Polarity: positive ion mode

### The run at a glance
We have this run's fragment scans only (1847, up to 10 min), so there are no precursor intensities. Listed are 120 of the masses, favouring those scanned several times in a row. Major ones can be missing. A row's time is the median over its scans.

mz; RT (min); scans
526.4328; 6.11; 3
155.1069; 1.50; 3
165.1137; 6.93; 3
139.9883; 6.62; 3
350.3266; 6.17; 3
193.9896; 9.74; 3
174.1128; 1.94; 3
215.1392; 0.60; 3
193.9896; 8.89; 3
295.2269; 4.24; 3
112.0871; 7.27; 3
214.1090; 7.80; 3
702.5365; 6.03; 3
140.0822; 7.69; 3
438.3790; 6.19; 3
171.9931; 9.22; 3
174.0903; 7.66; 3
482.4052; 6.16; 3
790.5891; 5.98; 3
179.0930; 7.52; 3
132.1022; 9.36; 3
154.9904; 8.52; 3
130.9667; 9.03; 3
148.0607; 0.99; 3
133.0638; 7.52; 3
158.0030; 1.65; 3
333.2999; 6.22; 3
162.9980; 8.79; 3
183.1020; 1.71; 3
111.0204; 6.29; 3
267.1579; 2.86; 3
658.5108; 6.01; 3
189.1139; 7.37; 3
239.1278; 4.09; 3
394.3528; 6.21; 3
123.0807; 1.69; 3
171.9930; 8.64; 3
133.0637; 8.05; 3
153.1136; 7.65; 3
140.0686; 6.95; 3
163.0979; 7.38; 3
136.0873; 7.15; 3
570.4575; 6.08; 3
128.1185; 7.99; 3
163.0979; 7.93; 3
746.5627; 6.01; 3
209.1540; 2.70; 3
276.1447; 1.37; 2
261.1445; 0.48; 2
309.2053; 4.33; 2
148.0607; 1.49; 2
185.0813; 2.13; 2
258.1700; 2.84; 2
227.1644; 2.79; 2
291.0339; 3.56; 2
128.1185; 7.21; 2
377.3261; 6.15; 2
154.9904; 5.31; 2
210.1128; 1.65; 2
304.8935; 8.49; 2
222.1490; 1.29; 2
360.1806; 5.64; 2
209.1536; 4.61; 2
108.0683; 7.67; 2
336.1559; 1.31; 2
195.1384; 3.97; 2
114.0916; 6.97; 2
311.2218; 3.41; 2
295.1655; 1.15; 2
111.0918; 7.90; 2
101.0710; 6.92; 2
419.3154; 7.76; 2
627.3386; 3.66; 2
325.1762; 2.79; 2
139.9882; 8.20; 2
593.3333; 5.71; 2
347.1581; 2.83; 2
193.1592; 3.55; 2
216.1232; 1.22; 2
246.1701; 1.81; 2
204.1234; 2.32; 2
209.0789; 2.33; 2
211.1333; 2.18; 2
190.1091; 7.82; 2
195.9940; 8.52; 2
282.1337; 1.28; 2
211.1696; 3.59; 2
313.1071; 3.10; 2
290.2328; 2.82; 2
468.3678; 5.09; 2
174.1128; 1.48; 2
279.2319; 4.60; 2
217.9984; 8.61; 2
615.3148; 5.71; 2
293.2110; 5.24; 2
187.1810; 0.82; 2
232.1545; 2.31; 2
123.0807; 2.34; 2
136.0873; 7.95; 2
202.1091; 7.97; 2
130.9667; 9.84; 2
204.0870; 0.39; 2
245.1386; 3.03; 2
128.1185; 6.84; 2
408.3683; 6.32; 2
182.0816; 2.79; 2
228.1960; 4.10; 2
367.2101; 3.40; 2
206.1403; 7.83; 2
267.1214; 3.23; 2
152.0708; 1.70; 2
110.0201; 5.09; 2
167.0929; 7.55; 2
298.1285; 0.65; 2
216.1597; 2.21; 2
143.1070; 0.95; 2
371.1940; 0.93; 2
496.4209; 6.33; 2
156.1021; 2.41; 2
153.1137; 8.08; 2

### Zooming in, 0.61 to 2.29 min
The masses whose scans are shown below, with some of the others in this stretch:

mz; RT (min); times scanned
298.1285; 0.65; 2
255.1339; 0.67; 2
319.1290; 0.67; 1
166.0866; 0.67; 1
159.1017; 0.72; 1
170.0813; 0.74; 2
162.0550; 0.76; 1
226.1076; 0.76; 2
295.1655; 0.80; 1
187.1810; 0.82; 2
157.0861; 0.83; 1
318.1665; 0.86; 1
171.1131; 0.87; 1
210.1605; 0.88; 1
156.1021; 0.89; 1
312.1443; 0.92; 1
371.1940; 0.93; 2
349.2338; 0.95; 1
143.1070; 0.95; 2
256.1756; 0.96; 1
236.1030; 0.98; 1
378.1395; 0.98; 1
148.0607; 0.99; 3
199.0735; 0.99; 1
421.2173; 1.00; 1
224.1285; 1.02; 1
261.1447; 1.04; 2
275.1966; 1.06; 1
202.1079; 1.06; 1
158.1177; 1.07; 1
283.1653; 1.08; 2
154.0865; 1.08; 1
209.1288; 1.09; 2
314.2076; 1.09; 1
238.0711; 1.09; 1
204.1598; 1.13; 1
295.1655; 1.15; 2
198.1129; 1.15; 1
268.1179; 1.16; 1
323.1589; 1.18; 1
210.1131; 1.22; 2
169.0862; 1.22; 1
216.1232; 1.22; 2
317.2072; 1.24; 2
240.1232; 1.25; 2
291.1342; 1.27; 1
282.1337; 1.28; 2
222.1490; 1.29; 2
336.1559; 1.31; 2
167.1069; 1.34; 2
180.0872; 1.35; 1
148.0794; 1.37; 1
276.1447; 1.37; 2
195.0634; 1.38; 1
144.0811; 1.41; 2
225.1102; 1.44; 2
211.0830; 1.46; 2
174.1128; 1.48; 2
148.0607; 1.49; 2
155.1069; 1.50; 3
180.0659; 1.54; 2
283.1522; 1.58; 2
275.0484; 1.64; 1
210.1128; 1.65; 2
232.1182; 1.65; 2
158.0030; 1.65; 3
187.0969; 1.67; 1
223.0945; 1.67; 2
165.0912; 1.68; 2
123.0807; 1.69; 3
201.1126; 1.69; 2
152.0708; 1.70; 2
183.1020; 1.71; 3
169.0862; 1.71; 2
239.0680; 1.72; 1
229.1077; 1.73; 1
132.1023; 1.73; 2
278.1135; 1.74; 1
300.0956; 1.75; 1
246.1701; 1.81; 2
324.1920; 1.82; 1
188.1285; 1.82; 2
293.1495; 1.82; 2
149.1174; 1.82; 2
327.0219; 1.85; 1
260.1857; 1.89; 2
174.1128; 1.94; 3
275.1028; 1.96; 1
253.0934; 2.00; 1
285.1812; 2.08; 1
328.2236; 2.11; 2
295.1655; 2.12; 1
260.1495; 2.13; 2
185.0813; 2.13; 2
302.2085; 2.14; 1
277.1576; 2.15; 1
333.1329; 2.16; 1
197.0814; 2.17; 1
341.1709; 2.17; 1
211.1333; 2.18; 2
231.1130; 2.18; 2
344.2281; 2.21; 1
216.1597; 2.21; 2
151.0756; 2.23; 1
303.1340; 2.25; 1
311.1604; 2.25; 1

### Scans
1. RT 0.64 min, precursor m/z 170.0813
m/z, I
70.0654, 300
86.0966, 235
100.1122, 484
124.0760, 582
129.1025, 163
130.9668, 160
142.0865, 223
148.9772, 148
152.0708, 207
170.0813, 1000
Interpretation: Composition C8H12NO3+; not identified further. Estimated probability 0.99.
Fragment ions: m/z 170.0813 C8H12NO3+ precursor; m/z 152.0708 C8H10NO2+ loss of H2O; m/z 142.0865 C7H12NO2+ loss of CO; m/z 124.0760 C7H10NO+ loss of CH2O2; m/z 86.0966 C5H12N+ loss of C3O3; m/z 70.0654 C4H8N+ loss of C4H4O3

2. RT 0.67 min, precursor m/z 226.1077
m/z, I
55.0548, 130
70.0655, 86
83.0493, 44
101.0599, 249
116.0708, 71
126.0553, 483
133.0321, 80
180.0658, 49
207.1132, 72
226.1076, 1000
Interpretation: Likely formula C11H15NO4 ([M+H]+, ion C11H16NO4+). Estimated probability 0.90.
Ranked candidates for C11H15NO4 [M+H]+: 5-(3-hydroxy-2-methyl-4-oxo-1-pyridinyl)pentanoic acid, Cc1c(O)c(=O)ccn1CCCCC(=O)O 0.17; Cc1cc(O)cc(=O)n1CCCCC(=O)O (in silico) 0.06; other 0.77
Fragment ions: m/z 226.1076 C11H16NO4+ precursor; m/z 180.0658 C9H10NO3+ loss of C2H6O; m/z 126.0553 C6H8NO2+ loss of C5H8O2; m/z 116.0708 C5H10NO2+ loss of C6H6O2; m/z 101.0599 C5H9O2+ loss of C6H7NO2; m/z 83.0493 C5H7O+ loss of C6H9NO3; m/z 70.0655 C4H8N+ loss of C7H8O4; m/z 55.0548 C4H7+ loss of C7H9NO4

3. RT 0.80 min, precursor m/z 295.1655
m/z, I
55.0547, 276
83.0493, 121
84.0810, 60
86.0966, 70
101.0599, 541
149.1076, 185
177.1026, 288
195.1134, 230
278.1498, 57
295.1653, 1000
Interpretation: Composition C15H23N2O4+; not identified further. Estimated probability 0.95.
Fragment ions: m/z 295.1653 C15H23N2O4+ precursor; m/z 195.1134 C10H15N2O2+ loss of C5H8O2; m/z 177.1026 C10H13N2O+ loss of C5H10O3; m/z 149.1076 C9H13N2+ loss of C6H10O4; m/z 101.0599 C5H9O2+ loss of C10H14N2O2; m/z 86.0966 C5H12N+; m/z 84.0810 C5H10N+; m/z 83.0493 C5H7O+; m/z 55.0547 C4H7+

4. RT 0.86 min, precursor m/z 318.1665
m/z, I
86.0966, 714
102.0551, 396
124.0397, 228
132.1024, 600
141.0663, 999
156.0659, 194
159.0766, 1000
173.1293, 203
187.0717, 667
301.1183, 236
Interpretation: Likely formula C13H23N3O6 ([M+H]+, ion C13H24N3O6+). Estimated probability 0.97. Class: Carboxylic acids and derivatives.
Ranked candidates for C13H23N3O6 [M+H]+: Gly-Glu-Ile, CCC(C)C(NC(=O)C(CCC(=O)O)NC(=O)CN)C(=O)O 0.10; Gly-Glu-Leu, CC(C)CC(NC(=O)C(CCC(=O)O)NC(=O)CN)C(=O)O 0.09; other 0.81
Fragment ions: m/z 187.0717 C7H11N2O4+ loss of C6H13NO2; m/z 173.1293 C8H17N2O2+ loss of C5H7NO4; m/z 159.0766 C6H11N2O3+ loss of C7H13NO3; m/z 156.0659 C7H10NO3+ loss of C6H14N2O3; m/z 141.0663 C6H9N2O2+ loss of C7H15NO4; m/z 132.1024 C6H14NO2+ loss of C7H10N2O4; m/z 124.0397 C6H6NO2+ loss of C7H18N2O4; m/z 102.0551 C4H8NO2+; m/z 86.0966 C5H12N+

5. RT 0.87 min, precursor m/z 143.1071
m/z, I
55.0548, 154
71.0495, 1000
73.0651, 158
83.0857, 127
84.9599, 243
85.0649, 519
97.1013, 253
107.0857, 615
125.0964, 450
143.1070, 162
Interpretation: Composition C8H15O2+; not identified further. Estimated probability 1.00.
Fragment ions: m/z 143.1070 C8H15O2+ precursor; m/z 125.0964 C8H13O+ loss of H2O; m/z 107.0857 C8H11+ loss of 2 H2O; m/z 97.1013 C7H13+ loss of CH2O2; m/z 85.0649 C5H9O+ loss of C3H6O; m/z 83.0857 C6H11+ loss of C2H4O2; m/z 73.0651 C4H9O+ loss of C4H6O; m/z 71.0495 C4H7O+ loss of C4H8O; m/z 55.0548 C4H7+ loss of C4H8O2

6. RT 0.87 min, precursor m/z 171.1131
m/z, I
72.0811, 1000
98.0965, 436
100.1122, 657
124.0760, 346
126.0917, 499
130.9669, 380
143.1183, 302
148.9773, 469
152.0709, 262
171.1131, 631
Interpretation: Composition C8H15N2O2+; not identified further. Estimated probability 0.98.
Fragment ions: m/z 171.1131 C8H15N2O2+ precursor; m/z 143.1183 C7H15N2O+ loss of CO; m/z 126.0917 C7H12NO+ loss of CH3NO; m/z 124.0760 C7H10NO+ loss of CH5NO; m/z 100.1122 C6H14N+ loss of C2HNO2; m/z 98.0965 C6H12N+ loss of C2H3NO2; m/z 72.0811 C4H10N+ loss of C4H5NO2

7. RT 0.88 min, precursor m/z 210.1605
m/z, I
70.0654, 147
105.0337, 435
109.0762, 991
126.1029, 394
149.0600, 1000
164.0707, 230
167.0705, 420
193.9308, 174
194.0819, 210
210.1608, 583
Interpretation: Likely formula C11H19N3O ([M+H]+, ion C11H20N3O+).

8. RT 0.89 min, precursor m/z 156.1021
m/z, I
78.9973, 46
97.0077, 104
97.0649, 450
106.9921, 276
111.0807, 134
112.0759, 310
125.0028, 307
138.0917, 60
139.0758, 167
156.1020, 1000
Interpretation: Composition C8H14NO2+; not identified further. Estimated probability 0.97.
Fragment ions: m/z 156.1020 C8H14NO2+ precursor; m/z 139.0758 C8H11O2+ loss of NH3; m/z 138.0917 C8H12NO+ loss of H2O; m/z 112.0759 C6H10NO+ loss of C2H4O; m/z 111.0807 C7H11O+ loss of CH3NO; m/z 97.0649 C6H9O+ loss of C2H5NO

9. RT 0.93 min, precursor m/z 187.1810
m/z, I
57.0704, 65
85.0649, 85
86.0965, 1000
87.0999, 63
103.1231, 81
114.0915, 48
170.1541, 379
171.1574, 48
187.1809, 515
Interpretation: Likely formula C10H22N2O ([M+H]+, ion C10H23N2O+). Estimated probability 0.97. Class: Carboximidic acids and derivatives.
Fragment ions: m/z 187.1809 C10H23N2O+ precursor; m/z 170.1541 C10H20NO+ loss of NH3; m/z 114.0915 C6H12NO+ loss of C4H11N; m/z 103.1231 C5H15N2+ loss of C5H8O; m/z 86.0965 C5H12N+ loss of C5H11NO; m/z 85.0649 C5H9O+ loss of C5H14N2; m/z 57.0704 C4H9+ loss of C6H14N2O

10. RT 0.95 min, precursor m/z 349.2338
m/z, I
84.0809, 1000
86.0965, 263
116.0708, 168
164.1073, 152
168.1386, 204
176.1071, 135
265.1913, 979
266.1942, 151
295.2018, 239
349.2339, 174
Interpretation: Likely formula C16H32N2O6 ([M+H]+, ion C16H33N2O6+). Estimated probability 0.82.
Fragment ions: m/z 349.2339 C16H33N2O6+ precursor; m/z 295.2018 C16H27N2O3+ loss of 3 H2O; m/z 265.1913 C15H25N2O2+; m/z 176.1071 C11H14NO+; m/z 168.1386 C10H18NO+ loss of C6H15NO5; m/z 164.1073 C10H14NO+; m/z 116.0708 C5H10NO2+; m/z 86.0965 C5H12N+; m/z 84.0809 C5H10N+

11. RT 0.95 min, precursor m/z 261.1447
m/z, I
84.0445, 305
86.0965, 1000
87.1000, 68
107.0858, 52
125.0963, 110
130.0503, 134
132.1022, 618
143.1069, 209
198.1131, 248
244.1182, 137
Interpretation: Formula C11H20N2O5, ion [M+H]+. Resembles gamma-Glutamylleucine (CC(C)CC(NC(=O)CCC(N)C(=O)O)C(=O)O) but not peak for peak; possibly an isomer. Belongs to Organic acids and derivatives > Carboxylic acids and derivatives.
Fragment ions: m/z 244.1182 C11H18NO5+ loss of NH3; m/z 198.1131 C10H16NO3+ loss of CH5NO2; m/z 132.1022 C6H14NO2+ loss of C5H7NO3; m/z 130.0503 C5H8NO3+ loss of C6H13NO2; m/z 86.0965 C5H12N+ loss of C6H9NO5; m/z 84.0445 C4H6NO+ loss of C7H15NO4

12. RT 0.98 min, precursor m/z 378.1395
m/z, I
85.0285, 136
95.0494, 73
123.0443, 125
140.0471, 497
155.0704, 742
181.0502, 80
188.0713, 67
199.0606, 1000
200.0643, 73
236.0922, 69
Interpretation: Composition C15H24NO10+; not identified further. Estimated probability 1.00. Class: Tannins.
Fragment ions: m/z 236.0922 C12H14NO4+; m/z 199.0606 C9H11O5+ loss of C6H13NO5; m/z 188.0713 C11H10NO2+; m/z 181.0502 C9H9O4+ loss of C6H15NO6; m/z 155.0704 C8H11O3+; m/z 140.0471 C7H8O3+•; m/z 123.0443 C7H7O2+; m/z 95.0494 C6H7O+; m/z 85.0285 C4H5O2+

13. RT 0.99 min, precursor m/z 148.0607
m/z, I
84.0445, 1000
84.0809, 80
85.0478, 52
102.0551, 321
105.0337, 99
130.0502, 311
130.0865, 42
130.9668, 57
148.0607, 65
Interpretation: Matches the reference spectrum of glutamic acid. Formula C5H9NO4, ion [M+H]+, structure NC(CCC(=O)O)C(=O)O. Belongs to Organic acids and derivatives > Carboxylic acids and derivatives.
Fragment ions: m/z 148.0607 C5H10NO4+ precursor; m/z 130.0502 C5H8NO3+ loss of H2O; m/z 102.0551 C4H8NO2+ loss of CH2O2; m/z 84.0445 C4H6NO+ loss of CH2O2 + H2O

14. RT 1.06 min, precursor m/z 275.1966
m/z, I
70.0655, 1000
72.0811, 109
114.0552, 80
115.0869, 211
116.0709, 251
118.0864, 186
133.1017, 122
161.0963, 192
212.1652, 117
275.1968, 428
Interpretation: Likely formula C13H26N2O4 ([M+H]+, ion C13H27N2O4+). Estimated probability 0.84. Class: Carboxylic acids and derivatives.
Ranked candidates for C13H26N2O4 [M+H]+: CCCCCC(O)CC(=O)NC(CCCN)C(=O)O (in silico) 0.11; CCCCCCC(O)C(=O)NC(CCCN)C(=O)O (in silico) 0.06; other 0.83
Fragment ions: m/z 275.1968 C13H27N2O4+ precursor; m/z 212.1652 C12H22NO2+ loss of CH5NO2; m/z 161.0963 C11H13O+; m/z 133.1017 C10H13+; m/z 118.0864 C5H12NO2+ loss of C8H15NO2; m/z 116.0709 C5H10NO2+ loss of C8H17NO2; m/z 115.0869 C5H11N2O+ loss of C8H16O3; m/z 114.0552 C5H8NO2+ loss of C8H19NO2; m/z 72.0811 C4H10N+; m/z 70.0655 C4H8N+

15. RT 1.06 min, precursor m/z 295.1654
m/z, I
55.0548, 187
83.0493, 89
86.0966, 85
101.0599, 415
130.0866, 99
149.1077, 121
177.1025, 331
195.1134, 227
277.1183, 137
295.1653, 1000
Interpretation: Composition C15H23N2O4+; not identified further. Estimated probability 0.95.
Fragment ions: m/z 295.1653 C15H23N2O4+ precursor; m/z 195.1134 C10H15N2O2+ loss of C5H8O2; m/z 177.1025 C10H13N2O+ loss of C5H10O3; m/z 149.1077 C9H13N2+ loss of C6H10O4; m/z 130.0866 C6H12NO2+ loss of C9H11NO2; m/z 101.0599 C5H9O2+ loss of C10H14N2O2; m/z 86.0966 C5H12N+; m/z 83.0493 C5H7O+; m/z 55.0548 C4H7+

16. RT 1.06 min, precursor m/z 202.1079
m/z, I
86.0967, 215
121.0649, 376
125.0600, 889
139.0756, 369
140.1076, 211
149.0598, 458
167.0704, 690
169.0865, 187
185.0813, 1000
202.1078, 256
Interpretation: Composition C9H16NO4+; not identified further. Estimated probability 1.00.
Fragment ions: m/z 202.1078 C9H16NO4+ precursor; m/z 185.0813 C9H13O4+ loss of NH3; m/z 167.0704 C9H11O3+ loss of H2O + NH3; m/z 149.0598 C9H9O2+ loss of 2 H2O + NH3; m/z 139.0756 C8H11O2+ loss of CH5NO2; m/z 125.0600 C7H9O2+ loss of C2H7NO2; m/z 121.0649 C8H9O+

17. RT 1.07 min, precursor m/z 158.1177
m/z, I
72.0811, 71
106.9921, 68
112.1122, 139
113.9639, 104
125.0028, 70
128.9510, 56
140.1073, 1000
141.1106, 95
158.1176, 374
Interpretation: Composition C8H16NO2+; not identified further. Estimated probability 1.00.
Fragment ions: m/z 158.1176 C8H16NO2+ precursor; m/z 140.1073 C8H14NO+ loss of H2O; m/z 112.1122 C7H14N+ loss of CH2O2; m/z 72.0811 C4H10N+ loss of C4H6O2

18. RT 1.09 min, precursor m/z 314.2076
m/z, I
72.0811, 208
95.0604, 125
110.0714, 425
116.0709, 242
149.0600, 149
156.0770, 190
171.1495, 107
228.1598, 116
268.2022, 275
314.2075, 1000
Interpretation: Likely formula C15H27N3O4 ([M+H]+, ion C15H28N3O4+). Estimated probability 0.92.
Ranked candidates for C15H27N3O4 [M+H]+: Val-Val-Pro, CC(C)C(N)C(=O)NC(C(=O)N1CCCC1C(=O)O)C(C)C 0.16; other 0.84
Fragment ions: m/z 314.2075 C15H28N3O4+ precursor; m/z 268.2022 C14H26N3O2+ loss of CH2O2; m/z 228.1598 C12H22NO3+ loss of C3H6N2O; m/z 171.1495 C9H19N2O+ loss of C6H9NO3; m/z 156.0770 C6H10N3O2+ loss of C9H18O2; m/z 149.0600 C9H9O2+; m/z 116.0709 C5H10NO2+ loss of C10H18N2O2; m/z 110.0714 C5H8N3+; m/z 95.0604 C5H7N2+; m/z 72.0811 C4H10N+

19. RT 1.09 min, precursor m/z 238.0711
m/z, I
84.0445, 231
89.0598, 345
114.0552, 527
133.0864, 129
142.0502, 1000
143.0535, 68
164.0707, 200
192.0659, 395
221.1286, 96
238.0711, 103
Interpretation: Likely formula C11H11NO5 ([M+H]+, ion C11H12NO5+). Estimated probability 0.97. Class: Carboxylic acids and derivatives.
Ranked candidates for C11H11NO5 [M+H]+: O=C(CN1C(=O)CCC1C(=O)O)c1ccco1 0.43; other 0.57
Fragment ions: m/z 238.0711 C11H12NO5+ precursor; m/z 192.0659 C10H10NO3+ loss of CH2O2; m/z 164.0707 C9H10NO2+ loss of C2H2O3; m/z 142.0502 C6H8NO3+ loss of C5H4O2; m/z 114.0552 C5H8NO2+ loss of C6H4O3; m/z 84.0445 C4H6NO+ loss of C7H6O4

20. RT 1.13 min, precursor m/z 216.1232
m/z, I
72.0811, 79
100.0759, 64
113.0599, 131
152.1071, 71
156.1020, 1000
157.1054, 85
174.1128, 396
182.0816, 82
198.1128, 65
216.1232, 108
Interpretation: Likely formula C10H17NO4 ([M+H]+, ion C10H18NO4+). Estimated probability 0.71.
Fragment ions: m/z 216.1232 C10H18NO4+ precursor; m/z 198.1128 C10H16NO3+ loss of H2O; m/z 182.0816 C9H12NO3+; m/z 174.1128 C8H16NO3+ loss of C2H2O; m/z 156.1020 C8H14NO2+ loss of C2H4O2; m/z 152.1071 C9H14NO+ loss of CH2O2 + H2O; m/z 113.0599 C6H9O2+ loss of C4H9NO2; m/z 100.0759 C5H10NO+ loss of C5H8O3; m/z 72.0811 C4H10N+ loss of C6H8O4

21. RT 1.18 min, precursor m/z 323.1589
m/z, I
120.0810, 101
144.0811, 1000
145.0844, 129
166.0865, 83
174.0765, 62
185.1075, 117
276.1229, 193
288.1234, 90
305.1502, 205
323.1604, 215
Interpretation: Likely formula C16H22N2O5 ([M+H]+, ion C16H23N2O5+). Estimated probability 0.98.
Fragment ions: m/z 323.1604 C16H23N2O5+ precursor; m/z 305.1502 C16H21N2O4+ loss of H2O; m/z 288.1234 C16H18NO4+ loss of H2O + NH3; m/z 276.1229 C15H18NO4+ loss of CH5NO; m/z 185.1075 C12H13N2+ loss of C4H10O5; m/z 174.0765 C7H12NO4+ loss of C9H11NO; m/z 166.0865 C9H12NO2+ loss of C7H11NO3; m/z 144.0811 C10H10N+ loss of C6H13NO5; m/z 120.0810 C8H10N+

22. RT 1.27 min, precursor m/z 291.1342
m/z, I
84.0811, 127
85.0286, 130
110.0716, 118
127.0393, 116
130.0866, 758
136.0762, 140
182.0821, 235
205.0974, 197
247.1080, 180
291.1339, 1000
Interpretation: Composition C15H19N2O4+; not identified further. Estimated probability 0.98.
Fragment ions: m/z 291.1339 C15H19N2O4+ precursor; m/z 247.1080 C13H15N2O3+ loss of C2H4O; m/z 205.0974 C11H13N2O2+ loss of C4H6O2; m/z 182.0821 C9H12NO3+ loss of C6H7NO; m/z 136.0762 C8H10NO+ loss of C7H9NO3; m/z 130.0866 C6H12NO2+ loss of C9H7NO2; m/z 127.0393 C6H7O3+ loss of C9H12N2O; m/z 85.0286 C4H5O2+; m/z 84.0811 C5H10N+

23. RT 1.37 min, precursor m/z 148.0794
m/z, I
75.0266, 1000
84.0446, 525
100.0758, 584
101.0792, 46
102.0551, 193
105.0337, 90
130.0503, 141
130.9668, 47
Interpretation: Likely formula C6H13NOS ([M+H]+, ion C6H14NOS+). Estimated probability 0.98. Class: Carboximidic acids and derivatives.
Ranked candidates for C6H13NOS [M+H]+: N-(2-methylsulfanylethyl)propanamide, CCC(=O)NCCSC (in silico) 0.22; other 0.78
Fragment ions: m/z 100.0758 C5H10NO+ loss of CH4S; m/z 84.0446 C4H6NO+; m/z 75.0266 C3H7S+ loss of C3H7NO

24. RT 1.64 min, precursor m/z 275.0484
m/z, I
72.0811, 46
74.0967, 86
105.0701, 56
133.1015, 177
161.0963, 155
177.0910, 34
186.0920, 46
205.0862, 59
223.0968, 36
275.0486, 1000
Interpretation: Low-mass fragments fit 105.0701 C8H9+, 74.0967 C4H12N+, 72.0811 C4H10N+. No formula scored well. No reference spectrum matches.

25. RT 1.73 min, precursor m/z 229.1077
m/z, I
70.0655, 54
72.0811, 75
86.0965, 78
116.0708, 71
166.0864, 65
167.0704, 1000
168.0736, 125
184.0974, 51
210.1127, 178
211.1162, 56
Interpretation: Likely formula C11H16O5 ([M+H]+, ion C11H17O5+). Estimated probability 0.96.
Fragment ions: m/z 167.0704 C9H11O3+ loss of C2H6O2

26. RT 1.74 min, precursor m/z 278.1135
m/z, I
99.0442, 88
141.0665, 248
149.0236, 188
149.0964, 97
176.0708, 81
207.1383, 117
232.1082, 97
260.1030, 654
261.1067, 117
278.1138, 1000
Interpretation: Composition C13H16N3O4+; not identified further. Estimated probability 0.92.
Fragment ions: m/z 278.1138 C13H16N3O4+ precursor; m/z 260.1030 C13H14N3O3+ loss of H2O; m/z 232.1082 C12H14N3O2+ loss of CH2O2; m/z 176.0708 C10H10NO2+ loss of C3H6N2O2; m/z 149.0964 C10H13O+ loss of C3H3N3O3; m/z 149.0236 C8H5O3+ loss of C5H11N3O; m/z 141.0665 C6H9N2O2+ loss of C7H7NO2; m/z 99.0442 C5H7O2+ loss of C8H9N3O2

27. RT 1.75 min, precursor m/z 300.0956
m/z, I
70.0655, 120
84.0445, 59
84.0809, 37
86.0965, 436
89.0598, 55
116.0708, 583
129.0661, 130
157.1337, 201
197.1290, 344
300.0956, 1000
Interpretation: Composition C13H15N3NaO4+; not identified further. Another ion of the same compound would help confirm this. Estimated probability 0.90.
Fragment ions: m/z 300.0956 C13H15N3NaO4+ precursor; m/z 129.0661 C5H9N2O2+ loss of C8H6NNaO2; m/z 116.0708 C5H10NO2+ loss of C8H5N2NaO2; m/z 89.0598 C4H9O2+; m/z 86.0965 C5H12N+; m/z 84.0809 C5H10N+; m/z 84.0445 C4H6NO+; m/z 70.0655 C4H8N+

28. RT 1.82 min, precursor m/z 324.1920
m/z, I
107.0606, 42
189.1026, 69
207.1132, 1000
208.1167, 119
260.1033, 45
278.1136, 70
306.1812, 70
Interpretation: Ion formula probably C16H26N3O4+. Estimated probability 0.79.
Fragment ions: m/z 306.1812 C16H24N3O3+ loss of H2O; m/z 207.1132 C11H15N2O2+ loss of C5H11NO2; m/z 189.1026 C11H13N2O+ loss of C5H13NO3; m/z 107.0606 C6H7N2+

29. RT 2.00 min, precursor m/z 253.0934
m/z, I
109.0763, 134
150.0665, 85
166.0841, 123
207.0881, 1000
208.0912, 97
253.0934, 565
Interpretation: Likely formula C10H12N4O4 ([M+H]+, ion C10H13N4O4+). Estimated probability 0.90.
Ranked candidates for C10H12N4O4 [M+H]+: 2-(1,3,7-trimethyl-2,6-dioxopurin-8-yl)acetic acid, Cn1c(=O)c2c(nc(CC(=O)O)n2C)n(C)c1=O 0.14; 2-(1,3,9-trimethyl-2,6-dioxopurin-8-yl)acetic acid, Cn1c(=O)c2nc(CC(=O)O)n(C)c2n(C)c1=O 0.04; CC(C(=O)O)c1nc2c([nH]1)c(=O)n(C)c(=O)n2C (in silico) 0.04; other 0.78
Fragment ions: m/z 253.0934 C10H13N4O4+ precursor; m/z 207.0881 C9H11N4O2+ loss of CH2O2; m/z 150.0665 C7H8N3O+ loss of C3H5NO3; m/z 109.0763 C6H9N2+ loss of C4H4N2O4

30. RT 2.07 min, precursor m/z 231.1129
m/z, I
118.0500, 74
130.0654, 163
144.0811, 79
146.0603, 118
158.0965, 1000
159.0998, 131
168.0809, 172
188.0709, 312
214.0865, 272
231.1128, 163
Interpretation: Tetrahydroharman-3-carboxylic acid, C13H14N2O2, [M+H]+, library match (level 2). SMILES CC1NC(C(=O)O)Cc2c1[nH]c1ccccc21. (Harmala alkaloids).
Fragment ions: m/z 231.1128 C13H15N2O2+ precursor; m/z 214.0865 C13H12NO2+ loss of NH3; m/z 188.0709 C11H10NO2+ loss of C2H5N; m/z 168.0809 C12H10N+ loss of CH5NO2; m/z 158.0965 C11H12N+ loss of C2H3NO2; m/z 146.0603 C9H8NO+ loss of C4H7NO; m/z 144.0811 C10H10N+ loss of C3H5NO2; m/z 130.0654 C9H8N+ indolylmethyl (quinolinium)

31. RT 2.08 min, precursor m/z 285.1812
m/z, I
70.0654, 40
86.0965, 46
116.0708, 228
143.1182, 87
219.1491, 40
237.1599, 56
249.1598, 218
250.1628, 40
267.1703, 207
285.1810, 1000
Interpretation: Ion formula probably C14H25N2O4+. Estimated probability 0.82.
Fragment ions: m/z 285.1810 C14H25N2O4+ precursor; m/z 267.1703 C14H23N2O3+ loss of H2O; m/z 249.1598 C14H21N2O2+ loss of 2 H2O; m/z 237.1599 C13H21N2O2+ loss of CH4O2; m/z 219.1491 C13H19N2O+; m/z 143.1182 C7H15N2O+ loss of C7H10O3; m/z 116.0708 C5H10NO2+ loss of C9H15NO2; m/z 86.0965 C5H12N+ loss of C9H13NO4; m/z 70.0654 C4H8N+

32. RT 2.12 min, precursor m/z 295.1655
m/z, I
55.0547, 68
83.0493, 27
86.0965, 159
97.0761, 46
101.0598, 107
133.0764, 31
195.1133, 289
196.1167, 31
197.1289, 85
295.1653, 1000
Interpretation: Composition C15H23N2O4+; not identified further. Estimated probability 1.00.
Fragment ions: m/z 295.1653 C15H23N2O4+ precursor; m/z 197.1289 C10H17N2O2+ loss of C5H6O2; m/z 195.1133 C10H15N2O2+ loss of C5H8O2; m/z 133.0764 C8H9N2+ loss of C7H14O4; m/z 101.0598 C5H9O2+ loss of C10H14N2O2; m/z 97.0761 C5H9N2+ loss of C10H14O4; m/z 86.0965 C5H12N+; m/z 83.0493 C5H7O+; m/z 55.0547 C4H7+

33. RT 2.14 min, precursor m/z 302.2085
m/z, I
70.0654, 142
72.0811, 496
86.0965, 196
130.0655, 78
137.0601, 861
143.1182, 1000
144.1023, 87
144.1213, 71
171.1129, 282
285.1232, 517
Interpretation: Likely formula C14H27N3O4 ([M+H]+, ion C14H28N3O4+). Estimated probability 0.91.
Ranked candidates for C14H27N3O4 [M+H]+: Ala-Val-Leu, CC(C)CC(NC(=O)C(NC(=O)C(C)N)C(C)C)C(=O)O 0.19; Ala-Val-Ile, CCC(C)C(NC(=O)C(NC(=O)C(C)N)C(C)C)C(=O)O 0.09; other 0.72
Fragment ions: m/z 171.1129 C8H15N2O2+ loss of C6H13NO2; m/z 144.1023 C7H14NO2+ loss of C7H14N2O2; m/z 143.1182 C7H15N2O+ loss of C7H13NO3; m/z 137.0601 C8H9O2+; m/z 130.0655 C9H8N+; m/z 86.0965 C5H12N+; m/z 72.0811 C4H10N+; m/z 70.0654 C4H8N+

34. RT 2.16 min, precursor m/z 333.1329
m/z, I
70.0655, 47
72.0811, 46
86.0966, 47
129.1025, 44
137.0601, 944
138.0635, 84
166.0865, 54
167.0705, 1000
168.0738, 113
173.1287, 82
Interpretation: Composition C18H21O6+; not identified further. Estimated probability 1.00.
Fragment ions: m/z 167.0705 C9H11O3+ loss of C9H10O3; m/z 137.0601 C8H9O2+ loss of C10H12O4

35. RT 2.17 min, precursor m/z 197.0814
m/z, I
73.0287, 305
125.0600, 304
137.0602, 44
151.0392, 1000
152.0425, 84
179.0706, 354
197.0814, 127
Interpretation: Composition C10H13O4+; not identified further. Estimated probability 1.00. Class: Organooxygen compounds.
Fragment ions: m/z 197.0814 C10H13O4+ precursor; m/z 179.0706 C10H11O3+ loss of H2O; m/z 151.0392 C8H7O3+ loss of C2H6O; m/z 137.0602 C8H9O2+ loss of C2H4O2; m/z 125.0600 C7H9O2+ loss of C3H4O2; m/z 73.0287 C3H5O2+ loss of C7H8O2

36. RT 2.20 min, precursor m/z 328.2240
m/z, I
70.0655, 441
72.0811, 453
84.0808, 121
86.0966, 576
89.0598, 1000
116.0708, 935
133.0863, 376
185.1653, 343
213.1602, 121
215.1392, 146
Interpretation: Likely formula C16H29N3O4 ([M+H]+, ion C16H30N3O4+). Estimated probability 0.97.
Fragment ions: m/z 215.1392 C10H19N2O3+ loss of C6H11NO; m/z 213.1602 C11H21N2O2+ loss of C5H9NO2; m/z 185.1653 C10H21N2O+ loss of C6H9NO3; m/z 116.0708 C5H10NO2+; m/z 86.0966 C5H12N+; m/z 84.0808 C5H10N+; m/z 72.0811 C4H10N+; m/z 70.0655 C4H8N+

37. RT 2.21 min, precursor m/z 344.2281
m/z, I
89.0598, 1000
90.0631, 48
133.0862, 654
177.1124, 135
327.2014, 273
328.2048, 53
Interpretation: [M+NH4]+ of C14H30O8: heptaethylene glycol, OCCOCCOCCOCCOCCOCCOCCO. Estimated probability 0.96. Class: Organooxygen compounds.
Ranked candidates for C14H30O8 [M+NH4]+: heptaethylene glycol, OCCOCCOCCOCCOCCOCCOCCO 0.96; other 0.04
Fragment ions: m/z 327.2014 C14H31O8+ loss of NH3; m/z 177.1124 C8H17O4+ (piece *CCOCCOCCOCCO); m/z 133.0862 C6H13O3+ (piece *CCOCCOCCO); m/z 89.0598 C4H9O2+ (piece *CCOCCO)

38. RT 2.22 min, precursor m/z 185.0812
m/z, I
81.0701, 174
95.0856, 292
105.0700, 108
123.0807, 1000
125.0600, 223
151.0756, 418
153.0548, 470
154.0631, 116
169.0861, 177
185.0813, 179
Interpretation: Composition C9H13O4+; not identified further. Estimated probability 1.00.
Fragment ions: m/z 185.0813 C9H13O4+ precursor; m/z 154.0631 C8H10O3+•; m/z 153.0548 C8H9O3+ loss of CH4O; m/z 125.0600 C7H9O2+ loss of C2H4O2; m/z 123.0807 C8H11O+ loss of CH2O3; m/z 105.0700 C8H9+ loss of CH4O4; m/z 95.0856 C7H11+ loss of C2H2O4; m/z 81.0701 C6H9+ loss of C3H4O4

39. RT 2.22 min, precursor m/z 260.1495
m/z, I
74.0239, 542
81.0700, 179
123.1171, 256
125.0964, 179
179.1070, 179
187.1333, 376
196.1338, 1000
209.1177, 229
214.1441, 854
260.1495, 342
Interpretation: Likely formula C12H21NO5 ([M+H]+, ion C12H22NO5+). Estimated probability 0.98.
Ranked candidates for C12H21NO5 [M+H]+: NC(CC(=O)CCCCCCCC(=O)O)C(=O)O (in silico) 0.13; other 0.87
Fragment ions: m/z 260.1495 C12H22NO5+ precursor; m/z 214.1441 C11H20NO3+ loss of CH2O2; m/z 196.1338 C11H18NO2+ loss of CH2O2 + H2O; m/z 187.1333 C10H19O3+ loss of C2H3NO2; m/z 179.1070 C11H15O2+; m/z 125.0964 C8H13O+ loss of C4H9NO4; m/z 123.1171 C9H15+ loss of C3H7NO5; m/z 81.0700 C6H9+ loss of C6H13NO5; m/z 74.0239 C2H4NO2+ loss of C10H18O3

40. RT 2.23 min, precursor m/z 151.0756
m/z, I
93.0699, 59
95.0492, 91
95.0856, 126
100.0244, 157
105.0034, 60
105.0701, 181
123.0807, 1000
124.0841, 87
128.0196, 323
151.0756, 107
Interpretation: Composition C9H11O2+; not identified further. Estimated probability 0.96.
Fragment ions: m/z 151.0756 C9H11O2+ precursor; m/z 123.0807 C8H11O+ loss of CO; m/z 105.0701 C8H9+ loss of CH2O2; m/z 95.0856 C7H11+ loss of C2O2; m/z 95.0492 C6H7O+ loss of C3H4O; m/z 93.0699 C7H9+ loss of C2H2O2

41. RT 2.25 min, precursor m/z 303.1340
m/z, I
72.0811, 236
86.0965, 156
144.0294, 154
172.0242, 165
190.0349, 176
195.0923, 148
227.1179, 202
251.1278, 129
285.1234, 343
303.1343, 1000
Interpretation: Ion formula probably C16H19N2O4+. Estimated probability 0.57.
Fragment ions: m/z 303.1343 C16H19N2O4+ precursor; m/z 285.1234 C16H17N2O3+ loss of H2O; m/z 227.1179 C14H15N2O+ loss of C2H4O3; m/z 195.0923 C13H11N2+ loss of C3H8O4; m/z 144.0294 C5H6NO4+ loss of C11H13N; m/z 86.0965 C5H12N+; m/z 72.0811 C4H10N+

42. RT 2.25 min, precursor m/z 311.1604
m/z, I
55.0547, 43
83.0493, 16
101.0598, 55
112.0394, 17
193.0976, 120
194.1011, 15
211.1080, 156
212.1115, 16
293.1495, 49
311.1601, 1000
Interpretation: Ion formula probably C15H23N2O5+. Estimated probability 0.68.
Ranked candidates for C15H22N2O5 [M+H]+: 5-[[3-(4-carboxybutoxy)-2-pyridinyl]amino]pentanoic acid, O=C(O)CCCCNc1ncccc1OCCCCC(=O)O 0.31; O=C(O)CCCCN(CCCCC(=O)O)c1ncccc1O (in silico) 0.03; other 0.66
Fragment ions: m/z 311.1601 C15H23N2O5+ precursor; m/z 293.1495 C15H21N2O4+ loss of H2O; m/z 211.1080 C10H15N2O3+ loss of C5H8O2; m/z 193.0976 C10H13N2O2+ loss of C5H10O3; m/z 112.0394 C5H6NO2+ loss of C10H17NO3; m/z 101.0598 C5H9O2+; m/z 83.0493 C5H7O+; m/z 55.0547 C4H7+

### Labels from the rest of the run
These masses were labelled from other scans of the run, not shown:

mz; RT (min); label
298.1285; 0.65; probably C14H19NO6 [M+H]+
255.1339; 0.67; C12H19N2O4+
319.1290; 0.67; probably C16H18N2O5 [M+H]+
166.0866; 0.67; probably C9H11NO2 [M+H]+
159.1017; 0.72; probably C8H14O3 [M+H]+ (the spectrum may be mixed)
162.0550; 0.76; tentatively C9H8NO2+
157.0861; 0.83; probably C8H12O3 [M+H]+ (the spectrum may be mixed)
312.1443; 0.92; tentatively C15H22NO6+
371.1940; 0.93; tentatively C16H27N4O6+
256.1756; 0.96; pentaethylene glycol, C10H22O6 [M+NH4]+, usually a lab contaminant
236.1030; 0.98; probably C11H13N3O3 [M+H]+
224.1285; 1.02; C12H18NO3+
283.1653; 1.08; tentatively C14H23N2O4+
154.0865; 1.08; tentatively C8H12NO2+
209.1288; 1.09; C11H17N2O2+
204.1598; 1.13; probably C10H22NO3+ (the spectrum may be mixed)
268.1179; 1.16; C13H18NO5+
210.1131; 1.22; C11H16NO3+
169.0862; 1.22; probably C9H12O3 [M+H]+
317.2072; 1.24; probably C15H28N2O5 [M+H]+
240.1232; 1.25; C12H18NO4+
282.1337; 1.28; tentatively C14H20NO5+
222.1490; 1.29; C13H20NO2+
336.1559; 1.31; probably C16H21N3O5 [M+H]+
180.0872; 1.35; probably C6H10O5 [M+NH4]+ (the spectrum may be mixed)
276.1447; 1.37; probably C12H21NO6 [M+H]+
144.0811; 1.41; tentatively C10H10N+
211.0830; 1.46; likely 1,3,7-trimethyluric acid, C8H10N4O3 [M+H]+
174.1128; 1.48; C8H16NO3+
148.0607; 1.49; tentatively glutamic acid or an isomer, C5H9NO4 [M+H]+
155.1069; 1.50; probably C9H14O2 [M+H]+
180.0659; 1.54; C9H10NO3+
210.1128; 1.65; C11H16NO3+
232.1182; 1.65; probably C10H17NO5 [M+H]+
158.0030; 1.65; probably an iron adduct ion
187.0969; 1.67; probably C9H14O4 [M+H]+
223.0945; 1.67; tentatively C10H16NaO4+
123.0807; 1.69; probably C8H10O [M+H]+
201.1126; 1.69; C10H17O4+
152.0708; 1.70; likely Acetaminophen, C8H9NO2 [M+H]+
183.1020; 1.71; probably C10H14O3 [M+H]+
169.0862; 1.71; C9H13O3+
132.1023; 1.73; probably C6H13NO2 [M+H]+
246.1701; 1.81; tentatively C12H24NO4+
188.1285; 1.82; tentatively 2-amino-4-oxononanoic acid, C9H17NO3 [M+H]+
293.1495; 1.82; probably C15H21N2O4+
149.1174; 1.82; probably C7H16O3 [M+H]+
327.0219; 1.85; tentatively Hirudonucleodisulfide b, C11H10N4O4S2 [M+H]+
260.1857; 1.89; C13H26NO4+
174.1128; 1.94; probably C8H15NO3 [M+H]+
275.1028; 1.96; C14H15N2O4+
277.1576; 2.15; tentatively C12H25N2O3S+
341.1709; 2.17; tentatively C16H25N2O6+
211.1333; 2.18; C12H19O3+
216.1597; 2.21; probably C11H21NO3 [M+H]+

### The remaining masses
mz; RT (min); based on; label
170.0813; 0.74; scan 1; C8H12NO3+
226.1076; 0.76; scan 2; probably C11H15NO4 [M+H]+
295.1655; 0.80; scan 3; C15H23N2O4+
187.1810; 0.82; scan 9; probably C10H22N2O [M+H]+
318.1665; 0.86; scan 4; probably C13H23N3O6 [M+H]+
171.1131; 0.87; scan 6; C8H15N2O2+
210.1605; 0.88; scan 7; probably C11H19N3O [M+H]+
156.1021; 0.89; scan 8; C8H14NO2+
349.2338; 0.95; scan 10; probably C16H32N2O6 [M+H]+
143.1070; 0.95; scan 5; C8H15O2+
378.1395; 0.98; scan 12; C15H24NO10+
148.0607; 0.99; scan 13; putatively glutamic acid, C5H9NO4 [M+H]+
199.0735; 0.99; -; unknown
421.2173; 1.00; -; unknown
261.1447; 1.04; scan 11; tentatively gamma-Glutamylleucine or an isomer, C11H20N2O5 [M+H]+
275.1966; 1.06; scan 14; probably C13H26N2O4 [M+H]+
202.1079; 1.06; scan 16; C9H16NO4+
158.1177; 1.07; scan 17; C8H16NO2+
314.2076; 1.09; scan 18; probably C15H27N3O4 [M+H]+
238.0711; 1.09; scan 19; probably C11H11NO5 [M+H]+
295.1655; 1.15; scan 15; C15H23N2O4+
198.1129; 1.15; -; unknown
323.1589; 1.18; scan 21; probably C16H22N2O5 [M+H]+
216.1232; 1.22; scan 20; probably C10H17NO4 [M+H]+
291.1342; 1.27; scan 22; C15H19N2O4+
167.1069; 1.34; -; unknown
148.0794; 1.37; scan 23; probably C6H13NOS [M+H]+
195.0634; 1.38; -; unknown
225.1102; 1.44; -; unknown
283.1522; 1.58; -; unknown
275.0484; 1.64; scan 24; unknown
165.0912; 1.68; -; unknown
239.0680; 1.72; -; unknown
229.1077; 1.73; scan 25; probably C11H16O5 [M+H]+
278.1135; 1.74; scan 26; C13H16N3O4+
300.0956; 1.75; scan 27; probably C13H15N3NaO4+
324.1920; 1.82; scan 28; tentatively C16H26N3O4+
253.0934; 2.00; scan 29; probably C10H12N4O4 [M+H]+
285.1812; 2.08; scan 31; tentatively C14H25N2O4+
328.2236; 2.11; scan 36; probably C16H29N3O4 [M+H]+
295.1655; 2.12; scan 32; C15H23N2O4+
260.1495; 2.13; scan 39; probably C12H21NO5 [M+H]+
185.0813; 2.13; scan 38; C9H13O4+
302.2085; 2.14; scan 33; probably C14H27N3O4 [M+H]+
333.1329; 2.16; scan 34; C18H21O6+
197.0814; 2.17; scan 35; C10H13O4+
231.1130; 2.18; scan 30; putatively Tetrahydroharman-3-carboxylic acid, C13H14N2O2 [M+H]+
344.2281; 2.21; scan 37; heptaethylene glycol, C14H30O8 [M+NH4]+, usually a lab contaminant
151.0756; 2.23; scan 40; C9H11O2+
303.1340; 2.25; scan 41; tentatively C16H19N2O4+
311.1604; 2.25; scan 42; tentatively C15H23N2O5+